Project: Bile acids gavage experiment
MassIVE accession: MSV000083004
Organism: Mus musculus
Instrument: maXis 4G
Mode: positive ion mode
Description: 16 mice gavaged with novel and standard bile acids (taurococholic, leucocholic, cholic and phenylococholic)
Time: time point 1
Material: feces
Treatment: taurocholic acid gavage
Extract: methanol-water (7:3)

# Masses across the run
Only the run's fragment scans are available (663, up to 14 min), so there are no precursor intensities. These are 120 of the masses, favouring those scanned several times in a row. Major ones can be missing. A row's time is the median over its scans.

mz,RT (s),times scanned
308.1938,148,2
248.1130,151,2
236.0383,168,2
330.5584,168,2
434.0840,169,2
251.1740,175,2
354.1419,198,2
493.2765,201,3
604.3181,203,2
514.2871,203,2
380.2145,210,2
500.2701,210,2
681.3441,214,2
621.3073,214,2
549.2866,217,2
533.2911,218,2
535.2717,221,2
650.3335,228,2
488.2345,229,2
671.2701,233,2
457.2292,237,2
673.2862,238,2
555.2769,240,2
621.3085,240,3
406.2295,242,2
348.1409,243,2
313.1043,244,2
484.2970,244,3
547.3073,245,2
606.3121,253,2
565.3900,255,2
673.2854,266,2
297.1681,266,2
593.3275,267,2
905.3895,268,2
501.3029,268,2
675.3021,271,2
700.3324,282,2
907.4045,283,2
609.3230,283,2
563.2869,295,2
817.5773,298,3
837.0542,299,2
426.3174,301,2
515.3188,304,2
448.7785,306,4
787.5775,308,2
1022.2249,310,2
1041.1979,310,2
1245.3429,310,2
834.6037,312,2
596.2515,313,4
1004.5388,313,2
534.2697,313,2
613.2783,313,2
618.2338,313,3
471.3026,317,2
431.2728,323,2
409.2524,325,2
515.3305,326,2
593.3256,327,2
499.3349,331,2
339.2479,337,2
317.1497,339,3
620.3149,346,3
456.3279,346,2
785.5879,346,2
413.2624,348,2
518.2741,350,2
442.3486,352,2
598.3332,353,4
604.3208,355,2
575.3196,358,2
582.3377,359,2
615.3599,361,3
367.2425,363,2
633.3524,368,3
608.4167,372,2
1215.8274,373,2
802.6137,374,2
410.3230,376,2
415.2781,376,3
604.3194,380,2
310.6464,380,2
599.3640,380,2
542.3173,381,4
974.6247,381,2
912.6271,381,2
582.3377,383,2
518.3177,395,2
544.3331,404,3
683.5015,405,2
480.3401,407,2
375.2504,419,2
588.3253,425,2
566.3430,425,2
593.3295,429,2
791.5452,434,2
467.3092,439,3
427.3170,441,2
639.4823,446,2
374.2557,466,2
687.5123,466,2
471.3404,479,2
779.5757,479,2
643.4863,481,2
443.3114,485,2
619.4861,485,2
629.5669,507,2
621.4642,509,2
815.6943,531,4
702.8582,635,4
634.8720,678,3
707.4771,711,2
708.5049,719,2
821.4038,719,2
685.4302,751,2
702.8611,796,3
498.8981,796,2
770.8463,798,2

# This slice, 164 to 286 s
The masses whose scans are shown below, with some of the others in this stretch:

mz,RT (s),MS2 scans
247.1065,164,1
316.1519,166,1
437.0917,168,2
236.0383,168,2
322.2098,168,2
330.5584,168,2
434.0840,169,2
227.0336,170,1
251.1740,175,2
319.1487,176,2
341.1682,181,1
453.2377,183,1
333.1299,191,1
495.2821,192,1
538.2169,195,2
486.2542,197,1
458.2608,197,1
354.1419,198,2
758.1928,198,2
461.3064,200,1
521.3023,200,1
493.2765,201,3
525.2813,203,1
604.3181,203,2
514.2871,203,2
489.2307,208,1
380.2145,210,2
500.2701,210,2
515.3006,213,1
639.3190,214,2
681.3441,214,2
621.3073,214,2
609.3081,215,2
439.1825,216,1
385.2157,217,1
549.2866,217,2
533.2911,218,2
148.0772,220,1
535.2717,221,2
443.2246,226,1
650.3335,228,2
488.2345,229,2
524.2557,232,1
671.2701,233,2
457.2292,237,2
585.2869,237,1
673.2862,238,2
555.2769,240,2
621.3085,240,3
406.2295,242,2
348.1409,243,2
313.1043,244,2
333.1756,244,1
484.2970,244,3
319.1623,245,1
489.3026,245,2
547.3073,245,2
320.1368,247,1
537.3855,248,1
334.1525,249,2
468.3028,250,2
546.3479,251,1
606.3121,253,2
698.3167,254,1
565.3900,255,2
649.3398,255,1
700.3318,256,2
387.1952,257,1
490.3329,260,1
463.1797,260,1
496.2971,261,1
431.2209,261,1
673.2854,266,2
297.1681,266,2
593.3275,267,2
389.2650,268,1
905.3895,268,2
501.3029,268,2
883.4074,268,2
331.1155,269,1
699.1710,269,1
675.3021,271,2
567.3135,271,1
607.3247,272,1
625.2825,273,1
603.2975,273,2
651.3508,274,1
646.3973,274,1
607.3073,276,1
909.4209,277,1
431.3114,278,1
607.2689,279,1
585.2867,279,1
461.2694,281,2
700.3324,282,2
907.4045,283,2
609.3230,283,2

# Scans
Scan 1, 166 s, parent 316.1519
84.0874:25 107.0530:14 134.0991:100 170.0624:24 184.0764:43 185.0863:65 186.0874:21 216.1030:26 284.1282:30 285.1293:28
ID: Neutral losses: CH4O to 284.1282.

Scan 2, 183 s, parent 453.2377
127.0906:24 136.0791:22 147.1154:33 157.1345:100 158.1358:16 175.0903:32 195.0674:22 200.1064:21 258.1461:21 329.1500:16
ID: Small ions: 157.1345 C8H17N2O+.

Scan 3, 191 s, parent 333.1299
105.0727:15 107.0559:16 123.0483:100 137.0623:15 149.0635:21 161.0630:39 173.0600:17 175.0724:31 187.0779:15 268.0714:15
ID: Best ion formula, uncertain: C18H21O6+. A better scan would help confirm this. Some main peaks are unassigned, so the spectrum may be mixed.

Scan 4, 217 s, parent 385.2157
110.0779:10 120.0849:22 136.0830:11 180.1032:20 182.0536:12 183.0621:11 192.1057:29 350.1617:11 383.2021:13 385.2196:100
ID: No confident match or formula.

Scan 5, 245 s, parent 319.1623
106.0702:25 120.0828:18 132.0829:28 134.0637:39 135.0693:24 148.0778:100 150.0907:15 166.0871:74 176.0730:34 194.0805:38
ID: Best ion formula, uncertain: C17H23N2O4+. Some main peaks are unassigned, so the spectrum may be mixed.

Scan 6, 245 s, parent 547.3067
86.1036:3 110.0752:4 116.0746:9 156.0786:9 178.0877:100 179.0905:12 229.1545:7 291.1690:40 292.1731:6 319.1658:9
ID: C28H43N4O7+; most likely C28H42N4O7 as [M+H]+. No structure assigned. Estimated probability 0.80.
Peaks: 178.0877 C10H12NO2+; 229.1545 C11H21N2O3+; 319.1658 C17H23N2O4+

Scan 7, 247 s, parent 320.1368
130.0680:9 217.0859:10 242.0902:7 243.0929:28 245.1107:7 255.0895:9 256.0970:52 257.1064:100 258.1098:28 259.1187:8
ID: Best ion formula, uncertain: C16H19FN3O3+. A better scan would help confirm this. Estimated probability 0.73.
Peaks: 217.0859 C13H13O3+; 243.0929 C14H12FN2O+ loss of C2H7NO2; 245.1107 C14H14FN2O+ loss of C2H5NO2; 256.0970 C15H14NO3+ loss of CH5FN2; 257.1064 C15H15NO3+•

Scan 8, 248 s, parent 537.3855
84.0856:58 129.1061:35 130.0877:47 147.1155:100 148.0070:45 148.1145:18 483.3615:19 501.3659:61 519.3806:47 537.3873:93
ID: C30H53N2O6+; most likely C30H52N2O6 as [M+H]+. No structure assigned.

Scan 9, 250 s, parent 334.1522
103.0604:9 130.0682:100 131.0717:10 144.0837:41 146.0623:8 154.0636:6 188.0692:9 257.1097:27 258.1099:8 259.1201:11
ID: Composition C20H20N3O2+; not identified further. A better scan would help confirm this. Some main peaks are unassigned, so the spectrum may be mixed.

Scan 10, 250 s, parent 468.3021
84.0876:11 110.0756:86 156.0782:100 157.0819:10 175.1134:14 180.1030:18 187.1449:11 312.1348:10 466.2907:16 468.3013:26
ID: C24H42N3O6+; most likely C24H41N3O6 as [M+H]+. No structure assigned.

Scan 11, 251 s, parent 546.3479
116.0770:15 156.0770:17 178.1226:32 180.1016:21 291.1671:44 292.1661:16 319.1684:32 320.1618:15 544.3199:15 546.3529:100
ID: Composition C30H48N3O6+; not identified further. A better scan would help confirm this. Estimated probability 0.93.
Peaks: 156.0770 C6H10N3O2+; 178.1226 C11H16NO+; 180.1016 C10H14NO2+; 292.1661 C15H22N3O3+; 320.1618 C16H22N3O4+; 546.3529 C30H48N3O6+ (precursor)

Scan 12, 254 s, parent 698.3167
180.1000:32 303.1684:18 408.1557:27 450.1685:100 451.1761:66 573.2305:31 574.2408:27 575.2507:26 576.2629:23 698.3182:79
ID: Best ion formula, uncertain: C35H48N5O8S+. Estimated probability 0.74.
Candidates for C35H47N5O8S [M+H]+, with the chance of each: C=CC1=C(C)C(Cc2[nH]c(Cc3[nH]c(CC4NC(=O)C(CC)=C4C)c(C)c3CCC(=O)O)c(CCC(=O)NCCS(=O)(=O)O)c2C)NC1=O (in silico), p=0.15; not listed, p=0.85

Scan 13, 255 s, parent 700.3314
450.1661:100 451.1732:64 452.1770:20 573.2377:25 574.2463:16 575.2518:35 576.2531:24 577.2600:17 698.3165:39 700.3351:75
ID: Tentatively CC(CCC(=O)NCCS(=O)(=O)O)C1CCC2C3C(O)CC4CC(OC5OC(CO)C(O)C(O)C5O)CCC4(C)C3CC(O)C12C or a related isomer (C32H55NO12S, [M+Na]+). Another ion of the same compound would help confirm this. Estimated probability 0.51.
Peaks: 450.1661 C15H32NO12S+; 700.3351 C32H55NNaO12S+ (precursor)

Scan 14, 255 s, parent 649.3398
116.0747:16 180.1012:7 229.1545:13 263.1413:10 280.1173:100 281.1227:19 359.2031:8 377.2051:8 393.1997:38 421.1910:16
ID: C32H49N4O10+; most likely C32H48N4O10 as [M+H]+. No structure assigned. Estimated probability 0.74.
Peaks: 180.1012 C10H14NO2+; 229.1545 C11H21N2O3+; 263.1413 C14H19N2O3+; 280.1173 C14H18NO5+; 359.2031 C13H31N2O9+; 421.1910 C16H29N4O9+

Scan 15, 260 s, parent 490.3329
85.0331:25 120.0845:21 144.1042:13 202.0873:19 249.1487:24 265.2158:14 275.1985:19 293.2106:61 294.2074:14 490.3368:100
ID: Unassigned.

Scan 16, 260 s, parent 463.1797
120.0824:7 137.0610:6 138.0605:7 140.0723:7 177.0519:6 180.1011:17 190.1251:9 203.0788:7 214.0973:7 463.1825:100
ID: Tentatively Diferuloyl putrescine, COc1cc(C=CC(=O)NCCCCNC(=O)C=Cc2ccc(O)c(OC)c2)ccc1O or a related isomer (C24H28N2O6, [M+Na]+). Another ion of the same compound would help confirm this. Estimated probability 0.64.
Peaks: 137.0610 C8H9O2+; 203.0788 C9H12N2NaO2+; 214.0973 C12H15NaO2+•; 463.1825 C24H28N2NaO6+ (precursor)

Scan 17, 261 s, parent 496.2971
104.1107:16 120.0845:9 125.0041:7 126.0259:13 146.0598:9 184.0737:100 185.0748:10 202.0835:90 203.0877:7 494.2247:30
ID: C23H47NO8P+; most likely C23H46NO8P as [M+H]+. No structure assigned. A better scan would help confirm this. Estimated probability 0.74.
Peaks: 146.0598 C9H8NO+; 184.0737 C5H15NO4P+; 202.0835 C5H17NO5P+

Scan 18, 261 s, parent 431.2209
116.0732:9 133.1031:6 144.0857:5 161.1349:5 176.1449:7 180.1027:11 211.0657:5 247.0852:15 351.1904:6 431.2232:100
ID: No confident match or formula.

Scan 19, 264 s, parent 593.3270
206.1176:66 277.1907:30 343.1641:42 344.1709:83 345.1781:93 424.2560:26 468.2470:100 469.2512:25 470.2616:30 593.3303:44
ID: C33H45N4O6+; most likely C33H44N4O6 as [M+H]+. No structure assigned. Estimated probability 0.80. Likely class: Tetrapyrroles and derivatives.
Peaks: 206.1176 C12H16NO2+; 277.1907 C16H25N2O2+; 344.1709 C14H24N4O6+•; 345.1781 C14H25N4O6+; 424.2560 C22H36N2O6+•; 468.2470 C26H34N3O5+; 593.3303 C33H45N4O6+ (precursor)
Candidates for C33H44N4O6 [M+H]+, with the chance of each: CCC1=C(C)C(=O)NC1CC1=NC(=Cc2[nH]c(CC3NC(=O)C(CC)C3C)c(C)c2CCC(=O)O)C(CCC(=O)O)=C1C (in silico), p=0.12; CCC=C(C)C(Cc1[nH]c(C=C2N=C(CC3NC(=O)C(C)=C3CC)C(C)=C2CCC(=O)O)c(CCC(=O)O)c1C)NC=O, p=0.04; not listed, p=0.84

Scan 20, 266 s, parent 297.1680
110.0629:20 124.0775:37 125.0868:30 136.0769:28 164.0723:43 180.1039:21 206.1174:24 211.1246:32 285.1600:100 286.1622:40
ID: Small ions: 136.0769 C8H10NO+. Often a marker: 136.0769 (tyrosine immonium); isomers are possible.

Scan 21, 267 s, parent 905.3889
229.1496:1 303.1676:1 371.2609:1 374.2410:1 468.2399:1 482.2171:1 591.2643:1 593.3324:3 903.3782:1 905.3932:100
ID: Best ion formula, uncertain: C49H54N8NaO8+. Estimated probability 0.66.

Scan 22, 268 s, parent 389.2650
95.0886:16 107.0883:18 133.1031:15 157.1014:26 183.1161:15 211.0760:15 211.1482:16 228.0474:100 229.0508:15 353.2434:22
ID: C24H37O4+; most likely C24H36O4 as [M+H]+. No structure assigned. Some main peaks are unassigned, so the spectrum may be mixed.

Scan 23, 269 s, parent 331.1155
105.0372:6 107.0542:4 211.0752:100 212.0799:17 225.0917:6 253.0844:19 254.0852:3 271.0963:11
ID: Best ion formula, uncertain: C18H19O6+. Estimated probability 0.70.
Peaks: 211.0752 C14H11O2+; 225.0917 C15H13O2+; 253.0844 C16H13O3+ loss of C2H6O3; 271.0963 C16H15O4+ loss of C2H4O2

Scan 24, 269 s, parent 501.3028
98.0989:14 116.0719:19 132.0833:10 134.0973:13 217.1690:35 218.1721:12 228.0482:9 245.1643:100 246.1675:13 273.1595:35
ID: Small ions: 134.0973 C9H12N+, 116.0719 C5H10NO2+.

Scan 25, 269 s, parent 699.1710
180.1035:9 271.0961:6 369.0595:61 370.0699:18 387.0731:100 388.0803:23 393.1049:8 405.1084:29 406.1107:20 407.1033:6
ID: Best ion formula, uncertain: C30H35O19+. A better scan would help confirm this. Estimated probability 0.79.
Peaks: 271.0961 C16H15O4+; 369.0595 C19H13O8+; 370.0699 C19H14O8+•; 387.0731 C19H15O9+; 388.0803 C19H16O9+•; 393.1049 C15H21O12+; 406.1107 C16H22O12+•; 407.1033 C12H23O15+

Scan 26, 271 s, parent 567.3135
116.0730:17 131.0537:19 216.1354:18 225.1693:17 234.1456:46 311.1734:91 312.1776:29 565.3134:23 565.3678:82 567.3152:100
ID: Best ion formula, uncertain: C30H47O10+. Another ion of the same compound would help confirm this. Some main peaks are unassigned, so the spectrum may be mixed.

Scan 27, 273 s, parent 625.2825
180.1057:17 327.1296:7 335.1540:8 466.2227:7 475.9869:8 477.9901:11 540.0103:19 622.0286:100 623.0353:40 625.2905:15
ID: Best ion formula, uncertain: C30H42N4NaO9+. Another ion of the same compound would help confirm this. Some main peaks are unassigned, so the spectrum may be mixed.

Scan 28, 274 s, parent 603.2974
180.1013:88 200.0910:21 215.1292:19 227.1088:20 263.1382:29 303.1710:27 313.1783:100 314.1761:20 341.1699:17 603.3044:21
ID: C30H43N4O9+; most likely C30H42N4O9 as [M+H]+. No structure assigned. A better scan would help confirm this. Estimated probability 0.86.
Peaks: 180.1013 C10H14NO2+; 200.0910 C9H14NO4+; 227.1088 C15H15O2+; 263.1382 C14H19N2O3+; 303.1710 C17H23N2O3+; 314.1761 C19H24NO3+; 603.3044 C30H43N4O9+ (precursor)

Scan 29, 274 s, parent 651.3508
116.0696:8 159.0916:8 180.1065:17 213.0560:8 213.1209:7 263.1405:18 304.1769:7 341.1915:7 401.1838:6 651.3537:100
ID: Small ions: 159.0916 C10H11N2+, 116.0696 C5H10NO2+. Often a marker: 159.0916 (tryptophan immonium); isomers are possible.

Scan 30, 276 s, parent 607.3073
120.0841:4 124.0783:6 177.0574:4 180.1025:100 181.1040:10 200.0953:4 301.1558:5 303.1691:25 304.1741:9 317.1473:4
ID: C33H43N4O7+; most likely C33H42N4O7 as [M+H]+. No structure assigned. Estimated probability 0.84.
Peaks: 180.1025 C10H14NO2+; 301.1558 C17H21N2O3+; 317.1473 C12H21N4O6+

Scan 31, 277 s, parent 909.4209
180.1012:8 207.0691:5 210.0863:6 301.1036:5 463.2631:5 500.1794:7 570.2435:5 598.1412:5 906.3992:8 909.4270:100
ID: Best ion formula, uncertain: C50H61N4O12+. Another ion of the same compound would help confirm this. Estimated probability 0.62.
Peaks: 180.1012 C10H14NO2+; 207.0691 C14H9NO+•; 210.0863 C9H12N3O3+; 909.4270 C50H61N4O12+ (precursor)

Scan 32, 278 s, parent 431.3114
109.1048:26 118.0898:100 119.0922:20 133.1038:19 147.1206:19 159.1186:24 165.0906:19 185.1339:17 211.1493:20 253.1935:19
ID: Composition C27H43O4+; not identified further. A better scan would help confirm this. Some main peaks are unassigned, so the spectrum may be mixed.

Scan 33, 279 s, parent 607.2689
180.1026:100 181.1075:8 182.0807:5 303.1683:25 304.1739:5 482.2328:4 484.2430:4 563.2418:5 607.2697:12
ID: Best ion formula, uncertain: C30H40N4NaO8+. Another ion of the same compound would help confirm this. Estimated probability 0.71.
Peaks: 180.1026 C10H14NO2+; 182.0807 C9H12NO3+; 563.2418 C29H36N2NaO8+ loss of CH4N2; 607.2697 C30H40N4NaO8+ (precursor)

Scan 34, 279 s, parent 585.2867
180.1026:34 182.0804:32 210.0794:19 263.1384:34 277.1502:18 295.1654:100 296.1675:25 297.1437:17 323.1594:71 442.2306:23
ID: C30H41N4O8+; most likely C30H40N4O8 as [M+H]+. No structure assigned. A better scan would help confirm this. Estimated probability 0.71.
Peaks: 180.1026 C10H14NO2+; 210.0794 C13H10N2O+•; 263.1384 C14H19N2O3+; 277.1502 C10H21N4O5+; 295.1654 C15H23N2O4+; 297.1437 C14H21N2O5+; 323.1594 C16H23N2O5+; 442.2306 C21H34N2O8+•

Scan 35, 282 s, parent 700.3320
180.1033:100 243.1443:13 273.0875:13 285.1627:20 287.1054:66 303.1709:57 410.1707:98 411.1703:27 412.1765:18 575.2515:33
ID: C35H50N5O8S+; most likely C35H49N5O8S as [M+H]+. No structure assigned. Estimated probability 0.88. Likely class: Tetrapyrroles and derivatives.
Peaks: 180.1033 C10H14NO2+; 243.1443 C10H19N4O3+; 303.1709 C17H23N2O3+; 411.1703 C18H27N4O5S+
Candidates for C35H49N5O8S [M+H]+, with the chance of each: CCC1=C(C)C(Cc2[nH]c(Cc3[nH]c(CC4NC(=O)C(C)=C4CC)c(C)c3CCC(=O)O)c(CCC(=O)NCCS(=O)(=O)O)c2C)NC1=O (in silico), p=0.06; CCC1=C(C)C(Cc2[nH]c(Cc3[nH]c(CC4NC(=O)C(C)=C4CC)c(C)c3CCC(=O)NCCS(=O)(=O)O)c(CCC(=O)O)c2C)NC1=O (in silico), p=0.05; not listed, p=0.89

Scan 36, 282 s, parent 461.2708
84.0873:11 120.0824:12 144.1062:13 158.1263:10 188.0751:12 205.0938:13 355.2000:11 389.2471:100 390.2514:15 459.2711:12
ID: No annotation.

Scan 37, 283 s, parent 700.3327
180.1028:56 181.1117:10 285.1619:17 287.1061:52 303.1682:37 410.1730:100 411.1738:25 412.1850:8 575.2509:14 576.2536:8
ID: C35H50N5O8S+; most likely C35H49N5O8S as [M+H]+. No structure assigned. Estimated probability 0.89.
Peaks: 180.1028 C10H14NO2+; 181.1117 C5H17N4OS+
Candidates for C35H49N5O8S [M+H]+, with the chance of each: CCC1=C(C)C(Cc2[nH]c(Cc3[nH]c(CC4NC(=O)C(C)=C4CC)c(C)c3CCC(=O)O)c(CCC(=O)NCCS(=O)(=O)O)c2C)NC1=O (in silico), p=0.06; CCC1=C(C)C(Cc2[nH]c(Cc3[nH]c(CC4NC(=O)C(C)=C4CC)c(C)c3CCC(=O)NCCS(=O)(=O)O)c(CCC(=O)O)c2C)NC1=O (in silico), p=0.05; not listed, p=0.89

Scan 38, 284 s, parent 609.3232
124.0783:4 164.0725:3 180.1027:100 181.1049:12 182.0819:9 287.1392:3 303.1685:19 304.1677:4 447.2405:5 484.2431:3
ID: C33H45N4O7+; most likely C33H44N4O7 as [M+H]+. No structure assigned. Estimated probability 0.85.
Peaks: 180.1027 C10H14NO2+; 182.0819 C9H12NO3+

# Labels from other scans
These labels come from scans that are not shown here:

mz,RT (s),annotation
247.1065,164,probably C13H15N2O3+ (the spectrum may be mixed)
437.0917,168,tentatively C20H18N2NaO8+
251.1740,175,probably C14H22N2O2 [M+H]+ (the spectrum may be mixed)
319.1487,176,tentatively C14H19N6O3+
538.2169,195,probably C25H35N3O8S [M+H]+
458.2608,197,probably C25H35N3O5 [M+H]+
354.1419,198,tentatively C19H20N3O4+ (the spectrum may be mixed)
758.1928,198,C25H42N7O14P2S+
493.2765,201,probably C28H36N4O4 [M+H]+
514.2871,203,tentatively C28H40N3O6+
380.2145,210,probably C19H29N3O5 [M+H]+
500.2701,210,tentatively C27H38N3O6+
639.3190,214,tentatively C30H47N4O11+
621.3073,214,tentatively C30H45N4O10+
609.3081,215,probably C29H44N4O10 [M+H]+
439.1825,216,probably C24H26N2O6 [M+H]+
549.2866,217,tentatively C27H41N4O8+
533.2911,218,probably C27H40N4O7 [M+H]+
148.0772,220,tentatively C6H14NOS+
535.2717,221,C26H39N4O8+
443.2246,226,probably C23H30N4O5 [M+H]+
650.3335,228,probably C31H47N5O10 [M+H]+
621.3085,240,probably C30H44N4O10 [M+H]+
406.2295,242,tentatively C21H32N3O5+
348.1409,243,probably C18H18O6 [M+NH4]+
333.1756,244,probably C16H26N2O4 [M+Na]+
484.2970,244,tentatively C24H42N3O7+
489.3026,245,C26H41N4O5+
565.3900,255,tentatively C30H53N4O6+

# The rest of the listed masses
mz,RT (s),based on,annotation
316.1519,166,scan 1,unassigned
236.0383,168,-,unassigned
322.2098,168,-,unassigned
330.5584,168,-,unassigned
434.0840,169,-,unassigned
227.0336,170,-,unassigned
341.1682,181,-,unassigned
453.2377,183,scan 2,unassigned
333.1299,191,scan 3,tentatively C18H21O6+ (the spectrum may be mixed)
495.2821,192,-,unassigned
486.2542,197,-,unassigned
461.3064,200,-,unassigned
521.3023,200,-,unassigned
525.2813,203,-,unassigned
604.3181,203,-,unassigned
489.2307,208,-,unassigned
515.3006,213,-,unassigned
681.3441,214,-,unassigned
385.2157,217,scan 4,unassigned
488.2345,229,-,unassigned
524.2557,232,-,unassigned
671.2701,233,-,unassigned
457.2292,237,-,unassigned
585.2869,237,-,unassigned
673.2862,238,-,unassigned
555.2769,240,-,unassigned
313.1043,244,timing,probably [M+H-H2O]+ of the molecule that gives 348.1409 (C18H18O6)
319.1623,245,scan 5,tentatively C17H23N2O4+ (the spectrum may be mixed)
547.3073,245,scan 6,probably C28H42N4O7 [M+H]+
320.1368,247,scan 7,tentatively C16H19FN3O3+
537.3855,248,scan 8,probably C30H52N2O6 [M+H]+
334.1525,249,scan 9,probably C20H20N3O2+ (the spectrum may be mixed)
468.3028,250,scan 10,probably C24H41N3O6 [M+H]+
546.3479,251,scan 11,probably C30H48N3O6+
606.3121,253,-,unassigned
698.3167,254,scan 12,tentatively C35H48N5O8S+
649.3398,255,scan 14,probably C32H48N4O10 [M+H]+
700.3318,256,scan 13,"tentatively CC(CCC(=O)NCCS(=O)(=O)O)C1CCC2C3C(O)CC4CC(OC5OC(CO)C(O)C(O)C5O)CCC4(C)C3CC(O)C12C or an isomer, C32H55NO12S [M+Na]+"
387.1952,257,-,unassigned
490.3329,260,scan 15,unassigned
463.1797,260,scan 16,"tentatively Diferuloyl putrescine or an isomer, C24H28N2O6 [M+Na]+"
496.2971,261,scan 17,probably C23H46NO8P [M+H]+
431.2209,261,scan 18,unassigned
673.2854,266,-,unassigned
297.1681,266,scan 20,unassigned
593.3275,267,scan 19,probably C33H44N4O6 [M+H]+
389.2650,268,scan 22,probably C24H36O4 [M+H]+ (the spectrum may be mixed)
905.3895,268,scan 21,tentatively C49H54N8NaO8+
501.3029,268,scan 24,unassigned
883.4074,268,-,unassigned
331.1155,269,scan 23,tentatively C18H19O6+
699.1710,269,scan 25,tentatively C30H35O19+
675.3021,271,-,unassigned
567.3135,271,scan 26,tentatively C30H47O10+ (the spectrum may be mixed)
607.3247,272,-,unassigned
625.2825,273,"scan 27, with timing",probably [M+Na]+ of the molecule that gives 603.2975 (C30H42N4O9)
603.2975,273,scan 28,probably C30H42N4O9 [M+H]+
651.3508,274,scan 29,unassigned
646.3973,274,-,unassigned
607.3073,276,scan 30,probably C33H42N4O7 [M+H]+
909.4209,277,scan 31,tentatively C50H61N4O12+
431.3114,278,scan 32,probably C27H43O4+ (the spectrum may be mixed)
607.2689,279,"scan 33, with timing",probably [M+Na]+ of the molecule that gives 585.2867 (C30H40N4O8)
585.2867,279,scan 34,probably C30H40N4O8 [M+H]+
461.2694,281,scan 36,unassigned
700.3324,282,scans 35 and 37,probably C35H49N5O8S [M+H]+
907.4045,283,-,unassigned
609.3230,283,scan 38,probably C33H44N4O7 [M+H]+

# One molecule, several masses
- At 243 s, 2 masses probably come from one molecule, C18H18O6: 348.1409 [M+NH4]+ and 313.1043 [M+H-H2O]+.
- At 273 s, 2 masses probably come from one molecule, C30H42N4O9: 603.2975 [M+H]+ and 625.2825 [M+Na]+.
- At 279 s, 2 masses probably come from one molecule, C30H40N4O8: 585.2867 [M+H]+ and 607.2689 [M+Na]+.